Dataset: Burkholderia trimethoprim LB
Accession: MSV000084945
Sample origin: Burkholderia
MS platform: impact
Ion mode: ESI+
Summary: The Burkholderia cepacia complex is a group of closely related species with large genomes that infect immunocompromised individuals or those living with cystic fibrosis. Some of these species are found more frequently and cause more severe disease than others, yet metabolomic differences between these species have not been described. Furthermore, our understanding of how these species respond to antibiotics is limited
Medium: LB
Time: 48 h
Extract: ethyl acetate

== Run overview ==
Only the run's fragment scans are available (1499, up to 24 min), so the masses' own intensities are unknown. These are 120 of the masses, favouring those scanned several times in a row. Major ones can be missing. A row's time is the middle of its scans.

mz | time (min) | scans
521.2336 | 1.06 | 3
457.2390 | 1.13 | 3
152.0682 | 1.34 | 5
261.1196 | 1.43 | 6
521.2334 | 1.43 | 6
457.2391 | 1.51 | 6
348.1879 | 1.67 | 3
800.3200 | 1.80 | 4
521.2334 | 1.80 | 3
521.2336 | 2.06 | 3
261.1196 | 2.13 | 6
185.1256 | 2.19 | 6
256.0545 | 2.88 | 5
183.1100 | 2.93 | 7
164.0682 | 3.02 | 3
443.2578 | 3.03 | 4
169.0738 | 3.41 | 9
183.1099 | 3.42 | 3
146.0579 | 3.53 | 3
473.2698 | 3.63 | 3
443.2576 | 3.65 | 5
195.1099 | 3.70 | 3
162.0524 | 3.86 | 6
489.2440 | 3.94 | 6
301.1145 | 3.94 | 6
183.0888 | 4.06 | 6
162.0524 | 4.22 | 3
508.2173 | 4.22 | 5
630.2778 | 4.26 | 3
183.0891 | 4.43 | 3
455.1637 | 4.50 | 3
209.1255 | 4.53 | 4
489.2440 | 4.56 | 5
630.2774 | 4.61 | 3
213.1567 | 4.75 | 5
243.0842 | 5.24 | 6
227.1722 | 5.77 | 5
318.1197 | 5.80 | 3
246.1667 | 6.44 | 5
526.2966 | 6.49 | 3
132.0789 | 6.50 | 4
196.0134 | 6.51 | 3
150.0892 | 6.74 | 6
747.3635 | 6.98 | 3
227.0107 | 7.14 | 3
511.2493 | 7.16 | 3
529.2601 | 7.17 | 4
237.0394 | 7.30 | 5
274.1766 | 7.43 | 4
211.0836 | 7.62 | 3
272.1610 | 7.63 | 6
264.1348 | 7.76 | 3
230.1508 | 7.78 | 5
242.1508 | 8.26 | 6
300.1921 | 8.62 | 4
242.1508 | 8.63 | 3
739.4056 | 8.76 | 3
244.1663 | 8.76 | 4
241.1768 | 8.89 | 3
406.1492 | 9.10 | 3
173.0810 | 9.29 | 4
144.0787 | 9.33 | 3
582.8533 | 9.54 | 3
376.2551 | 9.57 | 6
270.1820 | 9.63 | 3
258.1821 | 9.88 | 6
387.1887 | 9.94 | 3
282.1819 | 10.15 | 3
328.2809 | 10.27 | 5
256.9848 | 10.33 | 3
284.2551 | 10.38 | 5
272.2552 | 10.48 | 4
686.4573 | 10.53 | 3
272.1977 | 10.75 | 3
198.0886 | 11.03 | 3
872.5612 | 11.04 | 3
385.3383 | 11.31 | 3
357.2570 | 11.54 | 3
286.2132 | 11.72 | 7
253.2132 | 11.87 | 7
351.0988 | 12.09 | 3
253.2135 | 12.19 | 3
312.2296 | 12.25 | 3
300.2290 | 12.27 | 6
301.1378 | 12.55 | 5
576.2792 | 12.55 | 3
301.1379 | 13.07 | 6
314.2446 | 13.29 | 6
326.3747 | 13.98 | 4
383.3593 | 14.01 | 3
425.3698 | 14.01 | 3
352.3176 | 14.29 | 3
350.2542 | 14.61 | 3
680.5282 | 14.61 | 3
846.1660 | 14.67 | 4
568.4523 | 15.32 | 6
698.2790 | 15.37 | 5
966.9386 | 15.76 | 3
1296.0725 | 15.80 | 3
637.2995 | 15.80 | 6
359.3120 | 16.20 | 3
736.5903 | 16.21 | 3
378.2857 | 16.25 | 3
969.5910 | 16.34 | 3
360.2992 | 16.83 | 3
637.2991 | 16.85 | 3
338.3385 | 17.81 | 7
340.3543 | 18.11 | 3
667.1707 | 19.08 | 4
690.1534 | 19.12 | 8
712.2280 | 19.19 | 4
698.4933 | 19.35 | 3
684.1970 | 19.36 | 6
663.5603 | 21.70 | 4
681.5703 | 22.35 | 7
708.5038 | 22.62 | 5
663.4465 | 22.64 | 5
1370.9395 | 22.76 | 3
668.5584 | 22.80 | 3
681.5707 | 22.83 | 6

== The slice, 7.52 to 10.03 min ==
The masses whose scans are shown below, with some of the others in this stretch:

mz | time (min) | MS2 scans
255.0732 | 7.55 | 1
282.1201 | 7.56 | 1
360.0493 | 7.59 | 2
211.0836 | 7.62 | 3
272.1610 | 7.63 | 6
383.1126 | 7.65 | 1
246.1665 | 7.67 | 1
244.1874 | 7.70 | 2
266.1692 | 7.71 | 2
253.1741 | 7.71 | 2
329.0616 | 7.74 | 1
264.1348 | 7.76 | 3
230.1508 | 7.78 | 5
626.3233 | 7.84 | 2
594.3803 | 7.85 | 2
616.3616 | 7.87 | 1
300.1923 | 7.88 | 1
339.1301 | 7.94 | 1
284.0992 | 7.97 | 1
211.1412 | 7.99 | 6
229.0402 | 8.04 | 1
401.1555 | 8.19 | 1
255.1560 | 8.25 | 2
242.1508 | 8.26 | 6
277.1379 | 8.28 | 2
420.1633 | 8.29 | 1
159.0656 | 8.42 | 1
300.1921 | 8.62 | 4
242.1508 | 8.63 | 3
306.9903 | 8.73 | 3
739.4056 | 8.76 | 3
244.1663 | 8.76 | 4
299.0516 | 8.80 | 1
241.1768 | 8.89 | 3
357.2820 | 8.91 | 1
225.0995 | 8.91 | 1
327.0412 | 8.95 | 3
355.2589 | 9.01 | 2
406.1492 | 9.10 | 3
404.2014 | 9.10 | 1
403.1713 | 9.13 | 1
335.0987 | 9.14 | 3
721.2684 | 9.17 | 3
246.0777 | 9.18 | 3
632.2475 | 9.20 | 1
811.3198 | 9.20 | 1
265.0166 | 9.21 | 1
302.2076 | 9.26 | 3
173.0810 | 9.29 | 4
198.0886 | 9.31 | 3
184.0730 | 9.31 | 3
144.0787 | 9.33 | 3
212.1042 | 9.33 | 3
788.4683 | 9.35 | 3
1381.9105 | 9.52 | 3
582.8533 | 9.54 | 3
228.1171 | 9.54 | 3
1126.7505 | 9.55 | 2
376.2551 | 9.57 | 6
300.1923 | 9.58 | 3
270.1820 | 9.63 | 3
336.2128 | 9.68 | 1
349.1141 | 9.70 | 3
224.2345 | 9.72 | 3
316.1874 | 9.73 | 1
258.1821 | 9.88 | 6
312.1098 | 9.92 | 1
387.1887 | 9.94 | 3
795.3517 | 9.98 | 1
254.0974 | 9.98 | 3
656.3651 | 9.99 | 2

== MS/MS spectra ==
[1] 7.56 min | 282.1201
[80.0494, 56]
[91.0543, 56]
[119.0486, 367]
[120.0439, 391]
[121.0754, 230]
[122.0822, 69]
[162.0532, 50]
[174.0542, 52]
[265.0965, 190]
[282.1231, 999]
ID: Candidate ion formulas, none certain: C14H17N3NaO2+ 0.22. By mass alone: 91.0543 C7H7+, 80.0494 C5H6N+.

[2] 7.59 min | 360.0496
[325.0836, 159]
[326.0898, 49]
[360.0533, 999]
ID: Ion C20H11ClN3O2+, likely [M+H]+ of C20H10ClN3O2; structure open. Likely class: Indoles and derivatives.
Possible structures for C20H10ClN3O2 [M+H]+ (probability): O=C1NC(=O)c2c1c1c3ccccc3[nH]c1c1[nH]c3cc(Cl)ccc3c21 (0.04); O=C1NC(=O)c2c1c1c3ccccc3[nH]c1c1[nH]c3c(Cl)cccc3c21 (0.04); Tjipanazole M, O=C1NC(=O)c2c1c1c3ccccc3[nH]c1c1[nH]c3ccc(Cl)cc3c21 (0.03); other (0.89)

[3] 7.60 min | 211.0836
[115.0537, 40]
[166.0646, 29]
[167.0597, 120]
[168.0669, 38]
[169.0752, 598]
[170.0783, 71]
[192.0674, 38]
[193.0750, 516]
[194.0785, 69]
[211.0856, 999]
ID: Ion C13H11N2O+, likely [M+H]+ of C13H10N2O; structure open.
Fragment ions: 115.0537: C9H7+ (C4H4N2O lost); 166.0646: C12H8N+ (CH3NO lost); 167.0597: C11H7N2+ (C2H4O lost); 169.0752: C11H9N2+ (C2H2O lost); 193.0750: C13H9N2+ (H2O lost); 211.0856: precursor
Possible structures for C13H10N2O [M+H]+ (probability): 1-acetyl beta carboline, CC(=O)c1nccc2c1[nH]c1ccccc12 (0.28); other (0.72)

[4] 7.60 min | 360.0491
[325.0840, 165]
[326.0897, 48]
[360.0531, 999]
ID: Ion C20H11ClN3O2+, likely [M+H]+ of C20H10ClN3O2; structure open. Likely class: Indoles and derivatives.
Possible structures for C20H10ClN3O2 [M+H]+ (probability): O=C1NC(=O)c2c1c1c3ccccc3[nH]c1c1[nH]c3cc(Cl)ccc3c21 (0.04); O=C1NC(=O)c2c1c1c3ccccc3[nH]c1c1[nH]c3c(Cl)cccc3c21 (0.04); Tjipanazole M, O=C1NC(=O)c2c1c1c3ccccc3[nH]c1c1[nH]c3ccc(Cl)cc3c21 (0.03); other (0.89)

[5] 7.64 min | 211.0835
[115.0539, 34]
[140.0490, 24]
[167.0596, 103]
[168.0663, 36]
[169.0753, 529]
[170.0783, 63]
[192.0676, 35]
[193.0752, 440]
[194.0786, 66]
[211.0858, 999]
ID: Ion C13H11N2O+, likely [M+H]+ of C13H10N2O; structure open.
Fragment ions: 115.0539: C9H7+ (C4H4N2O lost); 140.0490: C10H6N+ (C3H5NO lost); 167.0596: C11H7N2+ (C2H4O lost); 169.0753: C11H9N2+ (C2H2O lost); 193.0752: C13H9N2+ (H2O lost); 211.0858: precursor
Possible structures for C13H10N2O [M+H]+ (probability): 1-acetyl beta carboline, CC(=O)c1nccc2c1[nH]c1ccccc12 (0.28); other (0.72)

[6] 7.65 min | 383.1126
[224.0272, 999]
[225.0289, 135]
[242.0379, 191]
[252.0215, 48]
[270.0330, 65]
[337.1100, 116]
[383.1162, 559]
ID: Candidate ion formulas, none certain: C21H20ClN2O3+ 0.10; C22H15N4O3+ 0.09.

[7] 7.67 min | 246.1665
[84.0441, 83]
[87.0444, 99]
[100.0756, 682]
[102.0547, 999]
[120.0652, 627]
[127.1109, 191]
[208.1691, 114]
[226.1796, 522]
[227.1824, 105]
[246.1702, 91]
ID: No confident match or formula.

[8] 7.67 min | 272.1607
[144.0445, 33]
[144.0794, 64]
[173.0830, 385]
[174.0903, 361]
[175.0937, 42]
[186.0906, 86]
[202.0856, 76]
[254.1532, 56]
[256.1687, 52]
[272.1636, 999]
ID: Candidate ion formulas, none certain: C12H22N3O4+ 0.88. The first would be C12H21N3O4 as [M+H]+. Under C12H22N3O4+: peaks explained: 174.0903 C11H12NO+, 144.0794 C10H10N+, 144.0445 C9H6NO+.

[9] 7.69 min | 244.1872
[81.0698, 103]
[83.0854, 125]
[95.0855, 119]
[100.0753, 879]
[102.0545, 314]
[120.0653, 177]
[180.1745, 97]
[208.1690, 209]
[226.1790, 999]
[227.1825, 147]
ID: No confident match or formula.

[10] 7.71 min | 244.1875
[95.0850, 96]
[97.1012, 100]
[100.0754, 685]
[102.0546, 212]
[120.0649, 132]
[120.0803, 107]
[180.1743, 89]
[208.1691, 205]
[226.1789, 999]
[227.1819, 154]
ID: Ion C13H26NO3+, likely [M+H]+ of C13H25NO3; structure open.
Fragment ions: 95.0850: C7H11+; 97.1012: C7H13+; 100.0754: C5H10NO+; 102.0546: C4H8NO2+; 120.0649: C4H10NO3+; 120.0803: C8H10N+; 180.1743: C12H22N+ (CH2O2 + H2O lost); 208.1691: C13H22NO+ (2 H2O lost); 226.1789: C13H24NO2+ (H2O lost)

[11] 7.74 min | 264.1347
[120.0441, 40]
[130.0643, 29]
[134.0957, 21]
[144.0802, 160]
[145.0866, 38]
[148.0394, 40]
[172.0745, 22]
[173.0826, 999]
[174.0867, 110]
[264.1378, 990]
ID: Tentatively 2-[(E)-hept-2-enyl]-1H-quinolin-4-one, CCCCC=CCc1cc(=O)c2ccccc2[nH]1 (C16H19NO, [M+Na]+). Likely class: Quinolines and derivatives. This ion alone may not settle the call.
Fragment ions: 120.0441: C7H6NO+; 144.0802: C10H10N+; 264.1378: precursor

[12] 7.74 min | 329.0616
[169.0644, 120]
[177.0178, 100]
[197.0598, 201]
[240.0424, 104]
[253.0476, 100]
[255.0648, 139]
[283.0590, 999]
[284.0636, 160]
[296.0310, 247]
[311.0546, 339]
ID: Candidate ion formulas, none certain: C15H14NaO7+ 0.73. The first would be C15H14O7 as [M+Na]+. Under C15H14NaO7+: fragment formulas: 311.0546 C15H12NaO6+, 283.0590 C14H12NaO5+, 197.0598 C13H9O2+, 177.0178 C9H5O4+, 169.0644 C12H9O+.

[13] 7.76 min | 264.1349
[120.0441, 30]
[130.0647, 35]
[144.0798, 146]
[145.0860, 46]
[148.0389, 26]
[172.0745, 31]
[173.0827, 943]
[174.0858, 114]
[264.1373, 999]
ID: Ion formula probably C18H18NO+.
Fragment ions: 144.0798: C10H10N+; 264.1373: precursor
Possible structures for C18H17NO [M+H]+ (probability): 3-methyl-2-(2-phenylethyl)-1H-quinolin-4-one, Cc1c(CCc2ccccc2)[nH]c2ccccc2c1=O (0.30); other (0.70)

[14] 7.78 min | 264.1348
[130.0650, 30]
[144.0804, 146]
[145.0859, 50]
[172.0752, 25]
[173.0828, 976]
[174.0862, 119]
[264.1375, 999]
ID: Ion formula probably C18H18NO+.
Fragment ions: 144.0804: C10H10N+; 264.1375: precursor
Possible structures for C18H17NO [M+H]+ (probability): 3-methyl-2-(2-phenylethyl)-1H-quinolin-4-one, Cc1c(CCc2ccccc2)[nH]c2ccccc2c1=O (0.30); other (0.70)

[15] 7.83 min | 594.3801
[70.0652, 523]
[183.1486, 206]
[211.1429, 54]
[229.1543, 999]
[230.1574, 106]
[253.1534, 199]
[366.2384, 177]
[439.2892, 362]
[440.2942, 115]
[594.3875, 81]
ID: Ion C30H52N5O7+, likely [M+H]+ of C30H51N5O7; structure open. A better scan would help confirm this.
Fragment ions: 70.0652: C4H8N+; 183.1486: C10H19N2O+; 211.1429: C11H19N2O2+; 229.1543: C11H21N2O3+; 253.1534: C13H21N2O3+; 366.2384: C19H32N3O4+; 439.2892: C22H39N4O5+; 594.3875: precursor

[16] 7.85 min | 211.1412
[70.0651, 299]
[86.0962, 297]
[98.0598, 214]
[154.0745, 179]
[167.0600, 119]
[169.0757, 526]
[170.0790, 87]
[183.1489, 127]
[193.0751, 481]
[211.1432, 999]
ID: By mass alone: 86.0962 C5H12N+, 70.0651 C4H8N+.

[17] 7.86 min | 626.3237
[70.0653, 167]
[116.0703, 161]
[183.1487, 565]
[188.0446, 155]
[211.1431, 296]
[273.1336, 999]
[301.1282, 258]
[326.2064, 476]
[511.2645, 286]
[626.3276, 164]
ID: Ion C31H44N7O7+, likely [M+H]+ of C31H43N7O7; structure open.
Fragment ions: 70.0653: C4H8N+; 116.0703: C5H10NO2+; 183.1487: C10H19N2O+; 188.0446: C9H6N3O2+; 211.1431: C11H19N2O2+; 626.3276: precursor

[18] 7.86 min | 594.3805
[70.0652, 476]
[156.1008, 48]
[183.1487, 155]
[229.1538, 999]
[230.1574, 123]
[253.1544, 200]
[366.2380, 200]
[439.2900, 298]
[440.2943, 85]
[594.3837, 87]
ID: Ion C30H52N5O7+, likely [M+H]+ of C30H51N5O7; structure open. A better scan would help confirm this.
Fragment ions: 70.0652: C4H8N+; 156.1008: C8H14NO2+; 183.1487: C10H19N2O+; 229.1538: C11H21N2O3+; 253.1544: C13H21N2O3+; 366.2380: C19H32N3O4+; 439.2900: C22H39N4O5+; 594.3837: precursor

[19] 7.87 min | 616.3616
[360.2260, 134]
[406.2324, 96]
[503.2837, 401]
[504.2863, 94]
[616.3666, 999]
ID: Appears at about the same time as scan 15, and together they fit one molecule, C30H51N5O7, as [M+H]+ there and [M+Na]+ here. The ion is then C30H51N5NaO7+.

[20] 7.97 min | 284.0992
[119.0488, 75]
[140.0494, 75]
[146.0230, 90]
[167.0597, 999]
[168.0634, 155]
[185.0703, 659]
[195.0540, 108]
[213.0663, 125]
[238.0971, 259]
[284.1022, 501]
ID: Tentatively 2-(9H-pyrido[3,4-b]indole-3-carbonylamino)propanoic acid, CC(NC(=O)c1cc2c(cn1)[nH]c1ccccc12)C(=O)O (C15H13N3O3, [M+H]+).
Fragment ions: 119.0488: C8H7O+; 140.0494: C10H6N+; 167.0597: C11H7N2+; 185.0703: C11H9N2O+ (C4H5NO2 lost); 195.0540: C12H7N2O+ (C3H7NO2 lost); 213.0663: C12H9N2O2+ (C3H5NO lost); 238.0971: C14H12N3O+ (CH2O2 lost); 284.1022: precursor
Possible structures for C15H13N3O3 [M+H]+ (probability): 2-(9H-pyrido[3,4-b]indole-3-carbonylamino)propanoic acid, CC(NC(=O)c1cc2c(cn1)[nH]c1ccccc12)C(=O)O (0.51); CC(NC(=O)c1nccc2c1[nH]c1ccccc12)C(=O)O (in silico) (0.08); other (0.41)

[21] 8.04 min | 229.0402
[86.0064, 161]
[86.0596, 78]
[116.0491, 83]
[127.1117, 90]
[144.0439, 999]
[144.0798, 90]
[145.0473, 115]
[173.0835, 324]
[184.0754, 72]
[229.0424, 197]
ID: Ion C12H9N2OS+, likely [M+H]+ of C12H8N2OS; structure open.
Fragment ions: 86.0064: C3H4NS+; 116.0491: C8H6N+; 144.0439: C9H6NO+ (C3H3NS lost); 229.0424: precursor
Possible structures for C12H8N2OS [M+H]+ (probability): Indothiazinone, O=C(c1nccs1)c1c[nH]c2ccccc12 (0.37); other (0.63)

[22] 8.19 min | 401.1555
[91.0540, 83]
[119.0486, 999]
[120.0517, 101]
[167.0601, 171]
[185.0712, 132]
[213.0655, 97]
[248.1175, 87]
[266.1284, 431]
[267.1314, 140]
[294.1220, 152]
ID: By mass alone: 91.0540 C7H7+.

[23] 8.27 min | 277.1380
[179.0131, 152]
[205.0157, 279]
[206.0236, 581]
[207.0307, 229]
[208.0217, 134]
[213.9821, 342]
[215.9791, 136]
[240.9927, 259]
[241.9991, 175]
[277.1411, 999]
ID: The ion is C14H22NaO4+. This ion alone may not settle the call. Some main peaks are unassigned, so the spectrum may be mixed.

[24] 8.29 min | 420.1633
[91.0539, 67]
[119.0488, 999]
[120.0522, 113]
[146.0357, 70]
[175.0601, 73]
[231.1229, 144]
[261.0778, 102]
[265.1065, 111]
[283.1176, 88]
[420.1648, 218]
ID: Ion C22H22N5O4+, likely [M+H]+ of C22H21N5O4; structure open. A better scan would help confirm this.
Fragment ions: 91.0539: C7H7+; 119.0488: C8H7O+; 146.0357: C7H4N3O+; 175.0601: C8H7N4O+; 231.1229: C12H15N4O+; 261.0778: C15H9N4O+; 265.1065: C15H13N4O+; 283.1176: C15H15N4O2+; 420.1648: precursor

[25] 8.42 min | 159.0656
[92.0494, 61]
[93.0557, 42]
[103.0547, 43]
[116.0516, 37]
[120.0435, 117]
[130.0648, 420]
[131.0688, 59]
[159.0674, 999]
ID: By mass alone: 130.0648 C9H8N+, 92.0494 C6H6N+.

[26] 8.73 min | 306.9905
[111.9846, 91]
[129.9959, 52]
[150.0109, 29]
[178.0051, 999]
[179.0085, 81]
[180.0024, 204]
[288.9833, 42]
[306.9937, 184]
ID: [M+H]+ of C13H7ClN2O3S; a weak lead is O=C(O)c1csc(C(=O)c2c[nH]c3ccc(Cl)cc23)n1 or something close to it.
Fragment ions: 111.9846: C4H2NOS+; 129.9959: C4H4NO2S+; 178.0051: C9H5ClNO+; 288.9833: C13H6ClN2O2S+ (H2O lost); 306.9937: precursor
Possible structures for C13H7ClN2O3S [M+H]+ (probability): O=C(O)c1csc(C(=O)c2c[nH]c3ccc(Cl)cc23)n1 (0.35); O=C(O)c1csc(C(=O)c2c[nH]c3cccc(Cl)c23)n1 (in silico) (0.06); O=C(O)c1csc(C(=O)c2c[nH]c3c(Cl)cccc23)n1 (in silico) (0.04); other (0.55)

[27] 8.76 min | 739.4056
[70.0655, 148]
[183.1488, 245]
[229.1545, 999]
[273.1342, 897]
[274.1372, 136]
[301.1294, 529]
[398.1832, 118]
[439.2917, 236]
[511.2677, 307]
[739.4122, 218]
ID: Ion C37H55N8O8+, likely [M+H]+ of C37H54N8O8; structure open. Likely class: Carboxylic acids and derivatives.
Fragment ions: 70.0655: C4H8N+; 183.1488: C10H19N2O+; 229.1545: C11H21N2O3+; 739.4122: precursor

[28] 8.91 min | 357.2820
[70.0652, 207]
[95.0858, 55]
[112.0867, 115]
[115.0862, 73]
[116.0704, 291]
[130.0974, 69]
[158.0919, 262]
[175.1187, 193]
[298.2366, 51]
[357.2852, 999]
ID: [M+H]+ of C18H36N4O3; a weak lead is Arg-C12:0, CCCCCCCCCCCC(=O)NC(CCCNC(=N)N)C(=O)O or something close to it. Likely class: Carboxylic acids and derivatives.
Fragment ions: 70.0652: C4H8N+; 95.0858: C7H11+; 112.0867: C5H10N3+; 115.0862: C5H11N2O+; 116.0704: C5H10NO2+; 130.0974: C5H12N3O+; 158.0919: C6H12N3O2+; 175.1187: C6H15N4O2+; 298.2366: C17H32NO3+ (CH5N3 lost); 357.2852: precursor

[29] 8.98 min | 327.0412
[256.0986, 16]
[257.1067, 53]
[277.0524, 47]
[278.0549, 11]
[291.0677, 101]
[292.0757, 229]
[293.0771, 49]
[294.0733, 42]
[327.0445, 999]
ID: Ion formula probably C18H13Cl2N2+.
Fragment ions: 257.1067: C18H13N2+ (Cl2 lost); 277.0524: C17H10ClN2+ (CH3Cl lost); 291.0677: C18H12ClN2+ (HCl lost); 327.0445: precursor

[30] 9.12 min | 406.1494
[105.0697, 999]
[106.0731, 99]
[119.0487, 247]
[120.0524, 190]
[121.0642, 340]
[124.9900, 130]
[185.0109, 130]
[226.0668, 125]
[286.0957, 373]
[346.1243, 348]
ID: By mass alone: 105.0697 C8H9+.

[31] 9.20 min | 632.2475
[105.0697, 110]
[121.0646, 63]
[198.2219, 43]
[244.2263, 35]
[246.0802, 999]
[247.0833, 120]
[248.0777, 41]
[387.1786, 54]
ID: Candidate ion formulas, none certain: C35H38NO10+ 0.13. By mass alone: 105.0697 C8H9+.

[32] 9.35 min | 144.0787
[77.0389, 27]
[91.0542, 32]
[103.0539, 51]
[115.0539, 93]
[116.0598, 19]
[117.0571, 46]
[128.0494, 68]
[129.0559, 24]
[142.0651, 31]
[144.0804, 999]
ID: By mass alone: 128.0494 C9H6N+, 91.0542 C7H7+, 77.0389 C6H5+.

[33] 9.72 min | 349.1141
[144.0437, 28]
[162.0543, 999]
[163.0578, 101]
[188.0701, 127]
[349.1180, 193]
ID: Tentatively CC(c1c(O)c2ccccc2[nH]c1=O)c1c(O)c2ccccc2[nH]c1=O (C20H16N2O4, [M+H]+).
Fragment ions: 162.0543: C9H8NO2+; 188.0701: C11H10NO2+; 349.1180: precursor
Possible structures for C20H16N2O4 [M+H]+ (probability): CC(c1c(O)c2ccccc2[nH]c1=O)c1c(O)c2ccccc2[nH]c1=O (0.62); other (0.38)

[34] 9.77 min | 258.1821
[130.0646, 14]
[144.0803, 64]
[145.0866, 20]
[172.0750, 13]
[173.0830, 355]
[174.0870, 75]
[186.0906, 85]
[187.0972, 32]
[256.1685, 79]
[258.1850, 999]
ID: Likely HMHQ, CCCCCCCc1[nH]c2ccccc2c(=O)c1C (C17H23NO, [M+H]+). Likely class: Quinolines and derivatives.
Fragment ions: 130.0646: C9H8N+; 144.0803: C10H10N+; 186.0906: C12H12NO+ from *CCc1[nH]c2ccccc2c(=O)c1C; 258.1850: precursor
Possible structures for C17H23NO [M+H]+ (probability): HMHQ, CCCCCCCc1[nH]c2ccccc2c(=O)c1C (0.83); other (0.17)

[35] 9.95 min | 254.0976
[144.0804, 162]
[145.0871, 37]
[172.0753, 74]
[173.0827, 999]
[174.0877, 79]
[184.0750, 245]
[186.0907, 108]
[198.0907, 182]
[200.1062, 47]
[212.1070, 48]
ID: Candidate ion formulas, none certain: C16H13FNO+ 0.40.

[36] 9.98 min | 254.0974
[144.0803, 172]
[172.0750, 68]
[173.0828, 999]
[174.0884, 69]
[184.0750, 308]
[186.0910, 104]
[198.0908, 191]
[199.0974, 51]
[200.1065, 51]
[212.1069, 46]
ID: Candidate ion formulas, none certain: C16H13FNO+ 0.33.

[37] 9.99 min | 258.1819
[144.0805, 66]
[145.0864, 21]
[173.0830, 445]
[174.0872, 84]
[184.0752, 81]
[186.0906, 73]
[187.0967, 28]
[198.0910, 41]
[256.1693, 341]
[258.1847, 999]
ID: Likely HMHQ, CCCCCCCc1[nH]c2ccccc2c(=O)c1C (C17H23NO, [M+H]+). Likely class: Quinolines and derivatives.
Fragment ions: 144.0805: C10H10N+; 186.0906: C12H12NO+ from *CCc1[nH]c2ccccc2c(=O)c1C; 258.1847: precursor
Possible structures for C17H23NO [M+H]+ (probability): HMHQ, CCCCCCCc1[nH]c2ccccc2c(=O)c1C (0.80); other (0.20)

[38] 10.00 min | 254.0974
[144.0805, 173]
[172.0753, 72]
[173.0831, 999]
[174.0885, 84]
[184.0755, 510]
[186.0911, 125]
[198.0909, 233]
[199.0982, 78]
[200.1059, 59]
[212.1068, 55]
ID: Candidate ion formulas, none certain: C16H13FNO+ 0.35. By mass alone: 144.0805 C10H10N+.

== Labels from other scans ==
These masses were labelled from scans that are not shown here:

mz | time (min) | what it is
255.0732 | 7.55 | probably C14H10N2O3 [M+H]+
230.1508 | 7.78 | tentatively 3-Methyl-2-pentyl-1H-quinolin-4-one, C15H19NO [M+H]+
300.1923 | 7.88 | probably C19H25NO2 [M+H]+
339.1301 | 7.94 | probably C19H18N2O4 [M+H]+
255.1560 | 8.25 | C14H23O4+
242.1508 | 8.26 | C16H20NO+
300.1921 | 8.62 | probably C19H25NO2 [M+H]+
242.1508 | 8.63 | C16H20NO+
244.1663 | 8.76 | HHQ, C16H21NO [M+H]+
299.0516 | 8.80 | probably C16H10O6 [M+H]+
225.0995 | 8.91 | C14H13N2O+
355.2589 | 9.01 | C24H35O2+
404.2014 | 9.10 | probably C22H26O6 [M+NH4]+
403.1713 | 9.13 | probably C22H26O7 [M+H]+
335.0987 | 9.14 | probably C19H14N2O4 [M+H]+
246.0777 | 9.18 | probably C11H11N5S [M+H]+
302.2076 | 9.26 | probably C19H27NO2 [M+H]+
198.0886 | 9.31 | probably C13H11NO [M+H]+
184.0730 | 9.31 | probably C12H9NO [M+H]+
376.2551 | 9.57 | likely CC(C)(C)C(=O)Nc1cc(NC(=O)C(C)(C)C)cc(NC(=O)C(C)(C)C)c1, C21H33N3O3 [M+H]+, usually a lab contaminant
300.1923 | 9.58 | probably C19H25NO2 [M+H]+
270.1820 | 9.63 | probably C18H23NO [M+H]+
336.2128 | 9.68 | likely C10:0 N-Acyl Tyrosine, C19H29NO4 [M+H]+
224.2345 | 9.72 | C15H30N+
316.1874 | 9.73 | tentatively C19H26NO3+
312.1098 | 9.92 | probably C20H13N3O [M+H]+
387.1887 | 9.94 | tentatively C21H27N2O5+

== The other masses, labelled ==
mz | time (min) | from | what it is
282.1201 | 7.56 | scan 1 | not assigned
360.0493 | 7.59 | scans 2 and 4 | probably C20H10ClN3O2 [M+H]+
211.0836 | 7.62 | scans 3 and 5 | probably C13H10N2O [M+H]+
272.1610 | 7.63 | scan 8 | not assigned
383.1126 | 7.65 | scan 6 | not assigned
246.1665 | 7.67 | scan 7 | not assigned
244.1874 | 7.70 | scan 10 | probably C13H25NO3 [M+H]+
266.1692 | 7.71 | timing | probably [M+Na]+ of the molecule that gives 244.1874 (C13H25NO3)
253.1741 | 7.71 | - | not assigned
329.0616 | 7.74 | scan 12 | not assigned
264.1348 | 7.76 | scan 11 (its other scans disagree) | tentatively 2-[(E)-hept-2-enyl]-1H-quinolin-4-one, C16H19NO [M+Na]+
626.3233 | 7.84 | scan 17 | probably C31H43N7O7 [M+H]+
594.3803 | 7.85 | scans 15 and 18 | probably C30H51N5O7 [M+H]+
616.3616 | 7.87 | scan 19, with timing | probably [M+Na]+ of the molecule that gives 594.3803 (C30H51N5O7)
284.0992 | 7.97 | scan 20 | tentatively 2-(9H-pyrido[3,4-b]indole-3-carbonylamino)propanoic acid, C15H13N3O3 [M+H]+
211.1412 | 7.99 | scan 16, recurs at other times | not assigned (perhaps background, or a peak's tail)
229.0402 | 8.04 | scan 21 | probably C12H8N2OS [M+H]+
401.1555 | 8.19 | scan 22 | not assigned
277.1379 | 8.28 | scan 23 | probably C14H22NaO4+ (the spectrum may be mixed)
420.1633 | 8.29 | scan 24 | probably C22H21N5O4 [M+H]+
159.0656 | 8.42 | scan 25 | not assigned
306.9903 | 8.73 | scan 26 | tentatively O=C(O)c1csc(C(=O)c2c[nH]c3ccc(Cl)cc23)n1 or an isomer, C13H7ClN2O3S [M+H]+
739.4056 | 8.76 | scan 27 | probably C37H54N8O8 [M+H]+
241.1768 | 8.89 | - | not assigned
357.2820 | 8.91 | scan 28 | tentatively Arg-C12:0 or an isomer, C18H36N4O3 [M+H]+
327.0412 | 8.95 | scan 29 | tentatively C18H13Cl2N2+
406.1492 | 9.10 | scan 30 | not assigned
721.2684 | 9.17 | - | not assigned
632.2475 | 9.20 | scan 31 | not assigned
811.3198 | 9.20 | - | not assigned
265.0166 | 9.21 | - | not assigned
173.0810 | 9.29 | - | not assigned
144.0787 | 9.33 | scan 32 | not assigned
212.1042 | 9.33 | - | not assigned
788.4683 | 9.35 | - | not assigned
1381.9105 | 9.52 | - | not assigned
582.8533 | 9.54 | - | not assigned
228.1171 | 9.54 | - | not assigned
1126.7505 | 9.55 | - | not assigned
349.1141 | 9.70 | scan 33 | tentatively CC(c1c(O)c2ccccc2[nH]c1=O)c1c(O)c2ccccc2[nH]c1=O, C20H16N2O4 [M+H]+
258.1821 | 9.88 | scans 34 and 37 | likely HMHQ, C17H23NO [M+H]+
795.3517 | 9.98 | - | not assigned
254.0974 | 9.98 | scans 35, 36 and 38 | not assigned
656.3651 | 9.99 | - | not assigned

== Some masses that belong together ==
- At 7.70 min, 2 masses probably come from one molecule, C13H25NO3: 244.1874 [M+H]+ and 266.1692 [M+Na]+.
- At 7.85 min, 2 masses probably come from one molecule, C30H51N5O7: 594.3803 [M+H]+ and 616.3616 [M+Na]+.